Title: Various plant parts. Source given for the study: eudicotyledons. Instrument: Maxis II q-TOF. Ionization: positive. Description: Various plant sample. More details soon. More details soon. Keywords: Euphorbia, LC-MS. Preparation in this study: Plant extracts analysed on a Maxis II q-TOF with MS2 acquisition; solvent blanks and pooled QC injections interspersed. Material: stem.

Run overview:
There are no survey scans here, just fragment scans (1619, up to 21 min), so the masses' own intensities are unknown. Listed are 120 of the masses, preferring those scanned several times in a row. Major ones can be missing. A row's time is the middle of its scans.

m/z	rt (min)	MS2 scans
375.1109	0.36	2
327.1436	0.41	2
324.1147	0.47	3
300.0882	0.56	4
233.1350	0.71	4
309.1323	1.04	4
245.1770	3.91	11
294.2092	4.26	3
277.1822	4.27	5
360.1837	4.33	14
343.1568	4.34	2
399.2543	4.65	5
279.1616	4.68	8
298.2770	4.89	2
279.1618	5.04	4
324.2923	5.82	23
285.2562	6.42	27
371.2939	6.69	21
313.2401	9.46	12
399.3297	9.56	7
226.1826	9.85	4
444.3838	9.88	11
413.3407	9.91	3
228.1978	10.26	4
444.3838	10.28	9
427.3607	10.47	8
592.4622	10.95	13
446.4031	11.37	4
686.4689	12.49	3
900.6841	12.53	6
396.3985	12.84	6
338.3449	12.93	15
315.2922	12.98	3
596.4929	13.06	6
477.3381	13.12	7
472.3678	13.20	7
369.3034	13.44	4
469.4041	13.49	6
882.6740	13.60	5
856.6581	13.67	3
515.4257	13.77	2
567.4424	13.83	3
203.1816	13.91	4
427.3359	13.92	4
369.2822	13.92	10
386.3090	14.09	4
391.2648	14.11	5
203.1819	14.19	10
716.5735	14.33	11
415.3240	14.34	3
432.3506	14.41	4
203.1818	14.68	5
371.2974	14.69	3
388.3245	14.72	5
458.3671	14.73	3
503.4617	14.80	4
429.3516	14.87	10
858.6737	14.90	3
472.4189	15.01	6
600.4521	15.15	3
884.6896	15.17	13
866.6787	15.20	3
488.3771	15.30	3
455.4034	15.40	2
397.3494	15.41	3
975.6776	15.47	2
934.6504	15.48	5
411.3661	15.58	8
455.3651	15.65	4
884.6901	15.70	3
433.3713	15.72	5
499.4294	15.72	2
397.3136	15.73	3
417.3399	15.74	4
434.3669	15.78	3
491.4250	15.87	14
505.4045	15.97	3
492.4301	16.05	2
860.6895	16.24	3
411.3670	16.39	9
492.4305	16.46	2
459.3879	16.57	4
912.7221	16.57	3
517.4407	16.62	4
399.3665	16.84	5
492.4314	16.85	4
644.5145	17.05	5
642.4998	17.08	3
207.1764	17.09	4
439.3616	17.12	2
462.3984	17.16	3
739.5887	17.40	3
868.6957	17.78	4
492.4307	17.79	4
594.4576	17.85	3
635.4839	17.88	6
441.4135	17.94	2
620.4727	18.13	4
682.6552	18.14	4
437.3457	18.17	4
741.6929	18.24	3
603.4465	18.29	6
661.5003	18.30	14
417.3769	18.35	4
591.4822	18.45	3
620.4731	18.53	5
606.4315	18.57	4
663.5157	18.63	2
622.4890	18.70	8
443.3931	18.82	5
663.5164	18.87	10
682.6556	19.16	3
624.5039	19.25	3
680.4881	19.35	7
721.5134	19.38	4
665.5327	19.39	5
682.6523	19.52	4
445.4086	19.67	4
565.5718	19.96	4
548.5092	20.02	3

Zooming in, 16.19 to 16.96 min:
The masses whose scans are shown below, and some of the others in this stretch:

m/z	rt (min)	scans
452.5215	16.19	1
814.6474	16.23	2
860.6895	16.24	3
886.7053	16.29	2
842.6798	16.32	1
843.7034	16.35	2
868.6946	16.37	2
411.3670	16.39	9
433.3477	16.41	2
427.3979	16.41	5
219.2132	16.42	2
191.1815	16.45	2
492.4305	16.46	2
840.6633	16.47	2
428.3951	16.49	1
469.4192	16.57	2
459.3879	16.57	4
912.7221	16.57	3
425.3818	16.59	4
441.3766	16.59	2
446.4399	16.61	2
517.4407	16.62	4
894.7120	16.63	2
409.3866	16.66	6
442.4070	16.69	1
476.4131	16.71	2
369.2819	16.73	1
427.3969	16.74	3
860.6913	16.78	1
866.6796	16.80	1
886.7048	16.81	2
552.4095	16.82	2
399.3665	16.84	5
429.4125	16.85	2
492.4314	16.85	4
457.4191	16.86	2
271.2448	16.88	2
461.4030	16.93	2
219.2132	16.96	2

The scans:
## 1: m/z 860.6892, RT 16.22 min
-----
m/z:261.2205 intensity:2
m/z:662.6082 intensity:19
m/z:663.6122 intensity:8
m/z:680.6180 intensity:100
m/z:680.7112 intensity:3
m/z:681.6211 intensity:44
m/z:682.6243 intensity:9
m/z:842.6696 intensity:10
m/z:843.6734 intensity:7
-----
Tentatively the lipid HexCer 42:1;O5 (C48H93NO11, [M+H]+).
Fragment ions: 842.6696: C48H92NO10+ loss of H2O; 680.6180: C42H82NO5+; 662.6082: C42H80NO4+

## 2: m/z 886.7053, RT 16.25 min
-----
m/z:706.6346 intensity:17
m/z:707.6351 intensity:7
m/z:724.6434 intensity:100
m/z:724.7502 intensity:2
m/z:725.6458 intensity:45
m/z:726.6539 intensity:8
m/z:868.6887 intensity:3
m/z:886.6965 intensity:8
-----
Tentatively the lipid HexCer 44:2;O5 (C50H95NO11, [M+H]+). This scan alone may not settle the call.
Fragment ions: 726.6539: C44H88NO6+; 724.6434: C44H86NO6+; 706.6346: C44H84NO5+

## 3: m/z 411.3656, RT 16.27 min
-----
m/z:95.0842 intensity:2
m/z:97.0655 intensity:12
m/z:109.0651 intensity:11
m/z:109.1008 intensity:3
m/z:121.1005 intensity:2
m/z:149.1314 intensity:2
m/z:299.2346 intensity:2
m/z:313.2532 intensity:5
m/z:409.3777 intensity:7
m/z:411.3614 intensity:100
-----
Ion C29H47O+, likely [M+H]+ of C29H46O; structure open. Likely class: Steroids and steroid derivatives.
Fragment ions: 411.3614: C29H47O+ (precursor); 313.2532: C22H33O+ loss of C7H14; 299.2346: C21H31O+; 109.1008: C8H13+; 109.0651: C7H9O+; 97.0655: C6H9O+; 95.0842: C7H11+
Chance of each structure for C29H46O [M+H]+: Stigmasta-4,22-dien-3-one, CCC(C=CC(C)C1CCC2C3CCC4=CC(=O)CCC4(C)C3CCC12C)C(C)C, p=21%; C=C(CCC(C)C1CCC2C3CCC4=CC(=O)CCC4(C)C3CCC12C)C(C)CC, p=3%; none of these, p=76%

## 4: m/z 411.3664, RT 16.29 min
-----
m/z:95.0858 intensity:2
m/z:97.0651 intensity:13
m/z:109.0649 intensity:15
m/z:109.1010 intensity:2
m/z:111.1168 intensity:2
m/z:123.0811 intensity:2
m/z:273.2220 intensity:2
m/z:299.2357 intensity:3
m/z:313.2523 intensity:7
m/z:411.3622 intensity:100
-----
Ion C29H47O+, likely [M+H]+ of C29H46O; structure open. Likely class: Steroids and steroid derivatives.
Fragment ions: 411.3622: C29H47O+ (precursor); 313.2523: C22H33O+ loss of C7H14; 299.2357: C21H31O+; 273.2220: C19H29O+; 123.0811: C8H11O+; 111.1168: C8H15+; 109.1010: C8H13+; 109.0649: C7H9O+; 97.0651: C6H9O+; 95.0858: C7H11+

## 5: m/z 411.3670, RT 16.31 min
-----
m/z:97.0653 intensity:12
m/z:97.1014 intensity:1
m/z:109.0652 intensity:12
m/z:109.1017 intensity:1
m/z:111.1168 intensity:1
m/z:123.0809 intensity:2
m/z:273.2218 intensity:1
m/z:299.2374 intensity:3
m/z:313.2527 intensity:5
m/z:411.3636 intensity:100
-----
Ion C29H47O+, likely [M+H]+ of C29H46O; structure open. Likely class: Steroids and steroid derivatives.
Fragment ions: 411.3636: C29H47O+ (precursor); 313.2527: C22H33O+ loss of C7H14; 299.2374: C21H31O+; 273.2218: C19H29O+; 123.0809: C8H11O+; 111.1168: C8H15+; 109.1017: C8H13+; 109.0652: C7H9O+; 97.1014: C7H13+; 97.0653: C6H9O+
Chance of each structure for C29H46O [M+H]+: Stigmasta-4,22-dien-3-one, CCC(C=CC(C)C1CCC2C3CCC4=CC(=O)CCC4(C)C3CCC12C)C(C)C, p=21%; C=C(CCC(C)C1CCC2C3CCC4=CC(=O)CCC4(C)C3CCC12C)C(C)CC, p=3%; none of these, p=76%

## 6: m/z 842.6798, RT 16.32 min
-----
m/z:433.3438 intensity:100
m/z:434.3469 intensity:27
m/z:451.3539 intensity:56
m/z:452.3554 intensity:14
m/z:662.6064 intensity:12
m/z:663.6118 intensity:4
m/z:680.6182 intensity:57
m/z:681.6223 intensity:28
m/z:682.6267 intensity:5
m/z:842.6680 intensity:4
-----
Appears at about the same time as scan 1, and the two masses fit one molecule, C48H93NO11, as [M+H]+ there and [M+H-H2O]+ here. That would make the ion C48H92NO10+.
Fragment ions: 842.6680: C48H92NO10+ (precursor); 680.6182: C42H82NO5+; 662.6064: C42H80NO4+; 451.3539: C31H47O2+; 433.3438: C31H45O+

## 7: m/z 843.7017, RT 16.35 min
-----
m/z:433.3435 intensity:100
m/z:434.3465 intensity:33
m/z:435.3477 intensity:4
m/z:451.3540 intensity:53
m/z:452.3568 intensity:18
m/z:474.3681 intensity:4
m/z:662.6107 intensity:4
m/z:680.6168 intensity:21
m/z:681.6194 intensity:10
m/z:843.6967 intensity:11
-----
Elutes with scan 3, and together they fit one molecule, C29H46O, as [M+H]+ there and [2M+Na]+ here. That would make the ion C58H92NaO2+.

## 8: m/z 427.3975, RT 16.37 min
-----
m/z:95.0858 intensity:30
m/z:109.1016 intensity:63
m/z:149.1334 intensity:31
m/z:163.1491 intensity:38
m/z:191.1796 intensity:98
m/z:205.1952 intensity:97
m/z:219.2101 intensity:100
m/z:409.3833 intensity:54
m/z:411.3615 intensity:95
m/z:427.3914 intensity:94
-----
Ion formula C30H51O+; adduct and structure open. Likely class: Prenol lipids.
Fragment ions: 427.3914: C30H51O+ (precursor); 411.3615: C29H47O+ loss of CH4; 409.3833: C30H49+ loss of H2O; 219.2101: C16H27+; 205.1952: C15H25+; 191.1796: C14H23+; 163.1491: C12H19+; 109.1016: C8H13+; 95.0858: C7H11+

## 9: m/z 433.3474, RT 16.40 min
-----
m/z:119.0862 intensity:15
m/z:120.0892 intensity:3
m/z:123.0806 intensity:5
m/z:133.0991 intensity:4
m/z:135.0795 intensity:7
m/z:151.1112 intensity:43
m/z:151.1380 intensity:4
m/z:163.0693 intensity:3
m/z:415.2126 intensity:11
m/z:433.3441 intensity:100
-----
Appears at about the same time as scan 3, and together they fit one molecule, C29H46O, as [M+H]+ there and [M+Na]+ here. That would make the ion C29H46NaO+.
Fragment ions: 433.3441: C29H46NaO+ (precursor); 151.1112: C10H15O+; 123.0806: C8H11O+; 119.0862: C9H11+

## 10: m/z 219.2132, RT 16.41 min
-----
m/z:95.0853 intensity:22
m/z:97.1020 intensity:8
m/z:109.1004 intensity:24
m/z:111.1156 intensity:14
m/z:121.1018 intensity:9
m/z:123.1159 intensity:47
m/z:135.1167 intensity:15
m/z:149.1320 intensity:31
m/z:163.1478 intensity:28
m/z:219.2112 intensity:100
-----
Ion formula C16H27+; adduct and structure open.
Fragment ions: 219.2112: C16H27+ (precursor); 163.1478: C12H19+ loss of C4H8; 135.1167: C10H15+ loss of C6H12; 123.1159: C9H15+ loss of C7H12; 111.1156: C8H15+; 109.1004: C8H13+; 97.1020: C7H13+; 95.0853: C7H11+

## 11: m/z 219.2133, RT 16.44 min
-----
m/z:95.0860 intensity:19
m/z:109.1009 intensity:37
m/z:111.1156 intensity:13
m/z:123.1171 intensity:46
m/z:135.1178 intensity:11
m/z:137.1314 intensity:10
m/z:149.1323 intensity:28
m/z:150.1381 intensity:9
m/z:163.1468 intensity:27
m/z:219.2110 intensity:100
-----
Ion formula C16H27+; adduct and structure open.
Fragment ions: 219.2110: C16H27+ (precursor); 163.1468: C12H19+ loss of C4H8; 137.1314: C10H17+ loss of C6H10; 135.1178: C10H15+ loss of C6H12; 123.1171: C9H15+ loss of C7H12; 111.1156: C8H15+; 109.1009: C8H13+; 95.0860: C7H11+

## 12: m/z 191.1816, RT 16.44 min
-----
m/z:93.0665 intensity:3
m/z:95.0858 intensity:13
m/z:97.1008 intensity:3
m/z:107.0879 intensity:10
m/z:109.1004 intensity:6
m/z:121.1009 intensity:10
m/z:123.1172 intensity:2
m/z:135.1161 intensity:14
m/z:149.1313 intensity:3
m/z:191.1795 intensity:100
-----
Ion formula C14H23+; adduct and structure open. May be an in-source fragment.
Fragment ions: 191.1795: C14H23+ (precursor); 135.1161: C10H15+ loss of C4H8; 123.1172: C9H15+ loss of C5H8; 109.1004: C8H13+ loss of C6H10; 97.1008: C7H13+ loss of C7H10; 95.0858: C7H11+ loss of C7H12

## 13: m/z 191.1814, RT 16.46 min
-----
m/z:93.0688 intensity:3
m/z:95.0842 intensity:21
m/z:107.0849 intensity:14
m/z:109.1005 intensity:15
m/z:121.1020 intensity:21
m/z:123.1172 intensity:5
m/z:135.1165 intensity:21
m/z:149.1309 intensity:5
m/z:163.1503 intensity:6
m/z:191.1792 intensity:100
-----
Ion formula C14H23+; adduct and structure open.
Fragment ions: 191.1792: C14H23+ (precursor); 135.1165: C10H15+ loss of C4H8; 123.1172: C9H15+ loss of C5H8; 109.1005: C8H13+ loss of C6H10; 107.0849: C8H11+ loss of C6H12; 95.0842: C7H11+ loss of C7H12; 93.0688: C7H9+ loss of C7H14

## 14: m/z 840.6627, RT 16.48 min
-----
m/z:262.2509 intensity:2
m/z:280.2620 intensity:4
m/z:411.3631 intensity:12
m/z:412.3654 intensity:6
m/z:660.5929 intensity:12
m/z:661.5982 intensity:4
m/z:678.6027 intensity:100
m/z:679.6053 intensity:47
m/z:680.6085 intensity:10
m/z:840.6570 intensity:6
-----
Tentatively the lipid HexCer 42:3;O4 (C48H89NO10, [M+H]+). This scan alone may not settle the call.
Fragment ions: 840.6570: C48H90NO10+ (precursor); 678.6027: C42H80NO5+; 660.5929: C42H78NO4+; 411.3631: C29H47O+

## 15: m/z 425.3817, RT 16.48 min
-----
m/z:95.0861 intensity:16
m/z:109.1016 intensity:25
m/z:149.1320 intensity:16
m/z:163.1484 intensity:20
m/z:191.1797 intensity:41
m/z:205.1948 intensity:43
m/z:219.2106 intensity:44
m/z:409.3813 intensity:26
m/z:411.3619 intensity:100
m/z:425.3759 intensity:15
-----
Ion formula C30H49O+; adduct and structure open. Likely class: Prenol lipids. May be an in-source fragment.
Fragment ions: 425.3759: C30H49O+ (precursor); 411.3619: C29H47O+ loss of CH2; 219.2106: C16H27+; 205.1948: C15H25+; 191.1797: C14H23+; 163.1484: C12H19+; 109.1016: C8H13+; 95.0861: C7H11+

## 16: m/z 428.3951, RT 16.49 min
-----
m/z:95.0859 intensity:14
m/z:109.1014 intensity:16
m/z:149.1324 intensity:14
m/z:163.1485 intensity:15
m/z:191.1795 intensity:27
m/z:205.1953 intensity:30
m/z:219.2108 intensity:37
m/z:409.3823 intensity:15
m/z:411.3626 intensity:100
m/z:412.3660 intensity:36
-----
Ion C30H51O+, likely [M+H]+ of C30H50O; structure open. What was isolated is the M+1 isotope of that ion.

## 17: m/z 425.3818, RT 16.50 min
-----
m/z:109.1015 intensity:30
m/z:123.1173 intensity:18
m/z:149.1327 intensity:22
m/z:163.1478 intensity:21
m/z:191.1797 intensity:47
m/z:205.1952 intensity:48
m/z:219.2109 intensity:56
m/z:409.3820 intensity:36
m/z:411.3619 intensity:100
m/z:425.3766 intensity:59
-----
Ion formula C30H49O+; adduct and structure open. Likely class: Prenol lipids. May be an in-source fragment.
Fragment ions: 425.3766: C30H49O+ (precursor); 411.3619: C29H47O+ loss of CH2; 219.2109: C16H27+; 205.1952: C15H25+; 191.1797: C14H23+; 163.1478: C12H19+; 123.1173: C9H15+; 109.1015: C8H13+

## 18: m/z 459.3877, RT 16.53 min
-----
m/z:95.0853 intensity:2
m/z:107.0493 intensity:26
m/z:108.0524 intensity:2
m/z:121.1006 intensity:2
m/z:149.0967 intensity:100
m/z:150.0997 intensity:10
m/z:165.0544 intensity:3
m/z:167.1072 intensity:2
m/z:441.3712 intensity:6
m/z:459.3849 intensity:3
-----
Ion formula probably C30H51O3+. This scan alone may not settle the call.
Fragment ions: 459.3849: C30H51O3+ (precursor); 441.3712: C30H49O2+ loss of H2O; 149.0967: C10H13O+; 107.0493: C7H7O+

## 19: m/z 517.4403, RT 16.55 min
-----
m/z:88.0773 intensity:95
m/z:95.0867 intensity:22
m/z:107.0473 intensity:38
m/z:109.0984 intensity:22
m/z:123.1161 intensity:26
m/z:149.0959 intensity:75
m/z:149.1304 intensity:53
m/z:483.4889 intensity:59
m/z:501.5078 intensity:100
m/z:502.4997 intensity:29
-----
Ion formula probably C32H57N2O3+. This ion alone may not settle the call.
Fragment ions: 149.0959: C10H13O+; 123.1161: C9H15+; 107.0473: C7H7O+; 95.0867: C7H11+; 88.0773: C4H10NO+

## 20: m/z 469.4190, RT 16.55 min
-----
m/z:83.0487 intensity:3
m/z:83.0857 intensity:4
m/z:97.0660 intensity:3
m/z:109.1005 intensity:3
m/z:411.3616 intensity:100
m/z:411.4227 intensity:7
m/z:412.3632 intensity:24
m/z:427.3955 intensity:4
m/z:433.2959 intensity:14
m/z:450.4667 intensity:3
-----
Ion formula probably C31H53N2O+. This ion alone may not settle the call.
Fragment ions: 427.3955: C30H51O+ loss of CH2N2; 411.3616: C29H47O+ loss of C2H6N2; 83.0857: C6H11+

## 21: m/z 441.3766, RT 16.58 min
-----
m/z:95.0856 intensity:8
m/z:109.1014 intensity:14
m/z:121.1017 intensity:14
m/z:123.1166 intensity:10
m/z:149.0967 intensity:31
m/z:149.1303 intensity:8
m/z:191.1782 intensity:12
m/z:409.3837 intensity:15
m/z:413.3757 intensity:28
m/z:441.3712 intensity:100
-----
Ion formula C30H49O2+; adduct and structure open.
Fragment ions: 441.3712: C30H49O2+ (precursor); 413.3757: C29H49O+ loss of CO; 191.1782: C14H23+; 149.0967: C10H13O+; 123.1166: C9H15+; 109.1014: C8H13+; 95.0856: C7H11+

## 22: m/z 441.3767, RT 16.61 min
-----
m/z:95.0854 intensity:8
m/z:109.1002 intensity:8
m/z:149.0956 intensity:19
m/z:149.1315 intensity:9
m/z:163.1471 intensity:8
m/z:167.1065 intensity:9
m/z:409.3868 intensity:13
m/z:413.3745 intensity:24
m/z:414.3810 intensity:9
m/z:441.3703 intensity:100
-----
Ion formula C30H49O2+; adduct and structure open.
Fragment ions: 441.3703: C30H49O2+ (precursor); 413.3745: C29H49O+ loss of CO; 167.1065: C10H15O2+; 163.1471: C12H19+; 149.0956: C10H13O+; 109.1002: C8H13+; 95.0854: C7H11+

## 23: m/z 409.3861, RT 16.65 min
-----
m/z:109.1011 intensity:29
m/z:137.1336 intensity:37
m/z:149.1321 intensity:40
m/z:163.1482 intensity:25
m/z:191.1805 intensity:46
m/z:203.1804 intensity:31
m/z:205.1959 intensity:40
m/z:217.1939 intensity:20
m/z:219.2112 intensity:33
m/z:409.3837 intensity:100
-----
Ion formula C30H49+; adduct and structure open. This scan alone may not settle the call.
Fragment ions: 409.3837: C30H49+ (precursor); 219.2112: C16H27+; 217.1939: C16H25+; 205.1959: C15H25+; 203.1804: C15H23+; 191.1805: C14H23+; 163.1482: C12H19+; 137.1336: C10H17+; 109.1011: C8H13+

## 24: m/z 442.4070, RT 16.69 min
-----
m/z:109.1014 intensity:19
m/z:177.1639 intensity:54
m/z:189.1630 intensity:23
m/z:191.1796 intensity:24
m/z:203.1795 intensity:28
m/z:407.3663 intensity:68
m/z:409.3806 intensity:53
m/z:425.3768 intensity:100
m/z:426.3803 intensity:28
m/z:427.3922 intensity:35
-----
Ion formula probably C30H52NO+. This ion alone may not settle the call.
Fragment ions: 425.3768: C30H49O+ loss of NH3; 407.3663: C30H47+ loss of H2O + NH3; 203.1795: C15H23+; 191.1796: C14H23+; 189.1630: C14H21+; 177.1639: C13H21+; 109.1014: C8H13+

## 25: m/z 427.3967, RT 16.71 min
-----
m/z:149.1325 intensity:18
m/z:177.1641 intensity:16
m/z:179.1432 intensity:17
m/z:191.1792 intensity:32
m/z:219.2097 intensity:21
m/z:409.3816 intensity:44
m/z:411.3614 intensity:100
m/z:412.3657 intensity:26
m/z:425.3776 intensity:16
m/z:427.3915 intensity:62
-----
Ion formula C30H51O+; adduct and structure open. Likely class: Prenol lipids.
Fragment ions: 427.3915: C30H51O+ (precursor); 411.3614: C29H47O+ loss of CH4; 409.3816: C30H49+ loss of H2O; 219.2097: C16H27+; 191.1792: C14H23+; 179.1432: C12H19O+; 177.1641: C13H21+

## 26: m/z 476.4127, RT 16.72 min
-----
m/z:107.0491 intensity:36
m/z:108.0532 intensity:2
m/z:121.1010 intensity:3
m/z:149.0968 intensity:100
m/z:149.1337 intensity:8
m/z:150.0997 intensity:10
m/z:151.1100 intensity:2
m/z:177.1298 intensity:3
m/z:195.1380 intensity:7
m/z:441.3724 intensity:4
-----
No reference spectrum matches. Ranked ion formulas (unconfirmed): C30H54NO3+ 0.48.

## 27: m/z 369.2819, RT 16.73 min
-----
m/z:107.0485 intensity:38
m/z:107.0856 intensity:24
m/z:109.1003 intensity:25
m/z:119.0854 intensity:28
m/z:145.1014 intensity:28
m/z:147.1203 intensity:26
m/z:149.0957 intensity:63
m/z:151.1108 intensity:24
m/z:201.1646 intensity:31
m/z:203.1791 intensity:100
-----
Ion formula probably C25H37O2+.
Fragment ions: 203.1791: C15H23+; 201.1646: C15H21+; 151.1108: C10H15O+; 149.0957: C10H13O+; 145.1014: C11H13+; 119.0854: C9H11+; 109.1003: C8H13+; 107.0856: C8H11+; 107.0485: C7H7O+

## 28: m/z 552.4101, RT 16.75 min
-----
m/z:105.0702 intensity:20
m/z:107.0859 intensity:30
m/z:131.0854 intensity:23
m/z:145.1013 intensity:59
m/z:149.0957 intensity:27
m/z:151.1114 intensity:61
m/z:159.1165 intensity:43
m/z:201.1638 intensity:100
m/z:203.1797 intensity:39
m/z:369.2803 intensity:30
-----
Ion C35H54NO4+, likely [M+NH4]+ of C35H50O4; structure open.
Fragment ions: 369.2803: C25H37O2+; 203.1797: C15H23+; 201.1638: C15H21+; 159.1165: C12H15+; 151.1114: C10H15O+; 149.0957: C10H13O+; 145.1013: C11H13+; 131.0854: C10H11+; 107.0859: C8H11+; 105.0702: C8H9+

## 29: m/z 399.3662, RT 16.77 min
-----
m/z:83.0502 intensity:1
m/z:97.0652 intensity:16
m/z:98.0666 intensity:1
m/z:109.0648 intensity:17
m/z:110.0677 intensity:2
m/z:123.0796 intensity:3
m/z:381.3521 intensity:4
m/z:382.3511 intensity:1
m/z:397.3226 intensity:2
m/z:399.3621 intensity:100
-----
Ion C28H47O+, likely [M+H]+ of C28H46O; structure open. Likely class: Steroids and steroid derivatives.
Fragment ions: 399.3621: C28H47O+ (precursor); 381.3521: C28H45+ loss of H2O; 123.0796: C8H11O+; 109.0648: C7H9O+; 97.0652: C6H9O+; 83.0502: C5H7O+
Chance of each structure for C28H46O [M+H]+: campest-4-en-3-one, CC(C)C(C)CCC(C)C1CCC2C3CCC4=CC(=O)CCC4(C)C3CCC12C, p=29%; CCC(C)CCCC(C)C1CCC2C3CCC4=CC(=O)CCC4(C)C3CCC12C, p=10%; CCC(CCCC1CCC2C3CCC4=CC(=O)CCC4(C)C3CCC12C)C(C)C, p=4%; CC(C)CCCC(C)C1CCC2C3C(C)CC4=CC(=O)CCC4(C)C3CCC12C, p=4%; CC(C)CCCC(C)C1CCC2C3CC(C)C4=CC(=O)CCC4(C)C3CCC12C, p=4%; none of these, p=49%

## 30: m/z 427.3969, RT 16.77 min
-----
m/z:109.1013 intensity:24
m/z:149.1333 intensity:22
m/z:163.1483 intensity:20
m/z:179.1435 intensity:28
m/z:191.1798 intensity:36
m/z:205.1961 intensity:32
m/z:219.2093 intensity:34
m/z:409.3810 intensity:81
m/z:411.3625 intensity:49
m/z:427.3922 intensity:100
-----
Ion formula C30H51O+; adduct and structure open. Likely class: Prenol lipids.
Fragment ions: 427.3922: C30H51O+ (precursor); 411.3625: C29H47O+ loss of CH4; 409.3810: C30H49+ loss of H2O; 219.2093: C16H27+; 205.1961: C15H25+; 191.1798: C14H23+; 179.1435: C12H19O+; 163.1483: C12H19+; 109.1013: C8H13+

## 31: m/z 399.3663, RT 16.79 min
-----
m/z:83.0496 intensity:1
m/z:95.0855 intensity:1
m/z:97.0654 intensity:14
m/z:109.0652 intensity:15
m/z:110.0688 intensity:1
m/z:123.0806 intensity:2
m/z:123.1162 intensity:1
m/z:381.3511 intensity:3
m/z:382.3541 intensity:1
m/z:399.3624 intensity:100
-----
Ion C28H47O+, likely [M+H]+ of C28H46O; structure open. Likely class: Steroids and steroid derivatives.
Fragment ions: 399.3624: C28H47O+ (precursor); 381.3511: C28H45+ loss of H2O; 123.1162: C9H15+; 123.0806: C8H11O+; 109.0652: C7H9O+; 97.0654: C6H9O+; 95.0855: C7H11+; 83.0496: C5H7O+
Chance of each structure for C28H46O [M+H]+: campest-4-en-3-one, CC(C)C(C)CCC(C)C1CCC2C3CCC4=CC(=O)CCC4(C)C3CCC12C, p=30%; CCC(C)CCCC(C)C1CCC2C3CCC4=CC(=O)CCC4(C)C3CCC12C, p=10%; CCC(CCCC1CCC2C3CCC4=CC(=O)CCC4(C)C3CCC12C)C(C)C, p=4%; CC(C)CCCC(C)C1CCC2C3C(C)CC4=CC(=O)CCC4(C)C3CCC12C, p=4%; CC(C)CCCC(C)C1CCC2C3CC(C)C4=CC(=O)CCC4(C)C3CCC12C, p=4%; none of these, p=48%

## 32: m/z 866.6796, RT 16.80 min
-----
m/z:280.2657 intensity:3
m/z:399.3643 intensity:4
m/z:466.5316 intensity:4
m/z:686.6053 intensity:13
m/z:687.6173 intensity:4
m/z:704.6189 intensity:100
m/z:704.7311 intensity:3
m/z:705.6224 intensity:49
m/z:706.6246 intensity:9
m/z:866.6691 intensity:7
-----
Ion formula probably C50H92NO10+.
Fragment ions: 866.6691: C50H92NO10+ (precursor); 704.6189: C44H82NO5+; 686.6053: C44H80NO4+

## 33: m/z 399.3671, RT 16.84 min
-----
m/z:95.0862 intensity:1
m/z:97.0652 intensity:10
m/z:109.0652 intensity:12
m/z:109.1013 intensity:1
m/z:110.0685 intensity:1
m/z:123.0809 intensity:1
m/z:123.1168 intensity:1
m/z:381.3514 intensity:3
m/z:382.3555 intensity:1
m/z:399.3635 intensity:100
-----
Ion C28H47O+, likely [M+H]+ of C28H46O; structure open. Likely class: Steroids and steroid derivatives.
Fragment ions: 399.3635: C28H47O+ (precursor); 381.3514: C28H45+ loss of H2O; 123.1168: C9H15+; 123.0809: C8H11O+; 109.1013: C8H13+; 109.0652: C7H9O+; 97.0652: C6H9O+; 95.0862: C7H11+

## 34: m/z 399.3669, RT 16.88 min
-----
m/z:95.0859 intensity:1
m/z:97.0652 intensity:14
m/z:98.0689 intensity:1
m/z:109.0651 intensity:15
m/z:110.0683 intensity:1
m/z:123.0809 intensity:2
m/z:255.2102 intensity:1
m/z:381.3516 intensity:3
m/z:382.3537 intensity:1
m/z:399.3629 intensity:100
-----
Ion C28H47O+, likely [M+H]+ of C28H46O; structure open. Likely class: Steroids and steroid derivatives.
Fragment ions: 399.3629: C28H47O+ (precursor); 381.3516: C28H45+ loss of H2O; 255.2102: C19H27+; 123.0809: C8H11O+; 109.0651: C7H9O+; 97.0652: C6H9O+; 95.0859: C7H11+

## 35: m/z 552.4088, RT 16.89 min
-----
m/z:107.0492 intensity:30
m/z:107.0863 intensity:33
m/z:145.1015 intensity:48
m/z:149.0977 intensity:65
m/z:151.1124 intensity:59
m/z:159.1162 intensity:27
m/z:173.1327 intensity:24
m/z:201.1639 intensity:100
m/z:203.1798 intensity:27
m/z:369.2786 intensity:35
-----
Ion C35H54NO4+, likely [M+NH4]+ of C35H50O4; structure open.
Fragment ions: 369.2786: C25H37O2+; 203.1798: C15H23+; 201.1639: C15H21+; 173.1327: C13H17+; 159.1162: C12H15+; 151.1124: C10H15O+; 149.0977: C10H13O+; 145.1015: C11H13+; 107.0863: C8H11+; 107.0492: C7H7O+

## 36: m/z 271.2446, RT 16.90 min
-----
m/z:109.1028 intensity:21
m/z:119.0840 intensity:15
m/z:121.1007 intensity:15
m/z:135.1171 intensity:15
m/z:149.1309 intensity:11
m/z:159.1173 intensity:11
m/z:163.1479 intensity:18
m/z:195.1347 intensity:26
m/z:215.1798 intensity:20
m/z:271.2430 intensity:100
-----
Ion formula probably C20H31+.
Fragment ions: 271.2430: C20H31+ (precursor); 215.1798: C16H23+ loss of C4H8; 163.1479: C12H19+; 159.1173: C12H15+; 135.1171: C10H15+; 119.0840: C9H11+; 109.1028: C8H13+

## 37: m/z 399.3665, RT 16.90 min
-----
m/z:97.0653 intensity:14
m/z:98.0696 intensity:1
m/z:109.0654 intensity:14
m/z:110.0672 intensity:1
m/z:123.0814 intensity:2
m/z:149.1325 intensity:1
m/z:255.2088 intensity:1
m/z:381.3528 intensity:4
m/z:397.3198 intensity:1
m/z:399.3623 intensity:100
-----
Ion C28H47O+, likely [M+H]+ of C28H46O; structure open. Likely class: Steroids and steroid derivatives.
Fragment ions: 399.3623: C28H47O+ (precursor); 381.3528: C28H45+ loss of H2O; 255.2088: C19H27+; 123.0814: C8H11O+; 109.0654: C7H9O+; 97.0653: C6H9O+
Chance of each structure for C28H46O [M+H]+: campest-4-en-3-one, CC(C)C(C)CCC(C)C1CCC2C3CCC4=CC(=O)CCC4(C)C3CCC12C, p=30%; CCC(C)CCCC(C)C1CCC2C3CCC4=CC(=O)CCC4(C)C3CCC12C, p=10%; CCC(CCCC1CCC2C3CCC4=CC(=O)CCC4(C)C3CCC12C)C(C)C, p=4%; CC(C)CCCC(C)C1CCC2C3C(C)CC4=CC(=O)CCC4(C)C3CCC12C, p=4%; CC(C)CCCC(C)C1CCC2C3CC(C)C4=CC(=O)CCC4(C)C3CCC12C, p=4%; none of these, p=48%

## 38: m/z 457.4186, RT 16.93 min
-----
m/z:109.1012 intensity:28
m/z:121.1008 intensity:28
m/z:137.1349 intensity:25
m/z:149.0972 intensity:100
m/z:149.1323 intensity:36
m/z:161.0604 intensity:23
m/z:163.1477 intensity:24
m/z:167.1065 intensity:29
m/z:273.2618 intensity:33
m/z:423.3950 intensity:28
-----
Ion formula probably C30H53N2O+. This ion alone may not settle the call.
Fragment ions: 163.1477: C12H19+; 149.0972: C10H13O+; 109.1012: C8H13+

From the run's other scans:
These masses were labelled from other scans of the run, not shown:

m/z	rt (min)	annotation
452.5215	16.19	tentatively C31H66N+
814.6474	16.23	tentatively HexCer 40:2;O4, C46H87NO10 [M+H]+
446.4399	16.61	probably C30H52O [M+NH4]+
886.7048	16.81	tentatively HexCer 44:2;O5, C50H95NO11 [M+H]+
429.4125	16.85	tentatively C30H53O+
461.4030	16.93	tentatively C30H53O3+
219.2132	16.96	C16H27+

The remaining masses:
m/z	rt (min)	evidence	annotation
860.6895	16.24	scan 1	tentatively HexCer 42:1;O5, C48H93NO11 [M+H]+
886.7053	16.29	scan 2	tentatively HexCer 44:2;O5, C50H95NO11 [M+H]+
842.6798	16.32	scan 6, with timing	probably [M+H-H2O]+ of the molecule that gives 860.6895 (tentatively HexCer 42:1;O5)
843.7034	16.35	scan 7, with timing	probably [2M+Na]+ of the molecule that gives 411.3670 (C29H46O)
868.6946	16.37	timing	probably [M+H-H2O]+ of the molecule that gives 886.7053 (tentatively HexCer 44:2;O5)
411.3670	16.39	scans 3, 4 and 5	probably C29H46O [M+H]+
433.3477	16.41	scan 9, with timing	probably [M+Na]+ of the molecule that gives 411.3670 (C29H46O)
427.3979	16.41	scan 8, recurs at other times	C30H51O+ (perhaps background, or a peak's tail)
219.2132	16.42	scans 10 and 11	C16H27+
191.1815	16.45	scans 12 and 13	C14H23+
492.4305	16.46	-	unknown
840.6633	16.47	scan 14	tentatively HexCer 42:3;O4, C48H89NO10 [M+H]+
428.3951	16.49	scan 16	perhaps an isotope peak of C30H51O+
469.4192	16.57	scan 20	tentatively C31H53N2O+
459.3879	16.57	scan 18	tentatively C30H51O3+
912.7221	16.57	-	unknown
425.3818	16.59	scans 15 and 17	C30H49O+
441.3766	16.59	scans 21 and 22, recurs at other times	C30H49O2+ (perhaps background, or a peak's tail)
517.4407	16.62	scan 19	tentatively C32H57N2O3+
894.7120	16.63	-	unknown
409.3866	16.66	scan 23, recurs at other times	probably C30H49+ (perhaps background, or a peak's tail)
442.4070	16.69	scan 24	tentatively C30H52NO+
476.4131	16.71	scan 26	unknown
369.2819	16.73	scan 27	tentatively C25H37O2+
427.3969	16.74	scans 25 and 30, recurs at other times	C30H51O+ (perhaps background, or a peak's tail)
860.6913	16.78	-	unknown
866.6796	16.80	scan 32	tentatively C50H92NO10+
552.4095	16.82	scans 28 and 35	probably C35H50O4 [M+NH4]+
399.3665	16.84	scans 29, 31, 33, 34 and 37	probably C28H46O [M+H]+
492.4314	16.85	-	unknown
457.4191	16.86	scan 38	tentatively C30H53N2O+
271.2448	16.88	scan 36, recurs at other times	tentatively C20H31+ (perhaps background, or a peak's tail)

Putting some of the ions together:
- At 16.24 min, 2 masses probably come from one molecule, tentatively HexCer 42:1;O5 (C48H93NO11): 860.6895 [M+H]+ and 842.6798 [M+H-H2O]+.
- At 16.29 min, 2 masses probably come from one molecule, tentatively HexCer 44:2;O5 (C50H95NO11): 886.7053 [M+H]+ and 868.6946 [M+H-H2O]+.
- At 16.39 min, 3 masses probably come from one molecule, C29H46O: 411.3670 [M+H]+, 433.3477 [M+Na]+ and 843.7034 [2M+Na]+.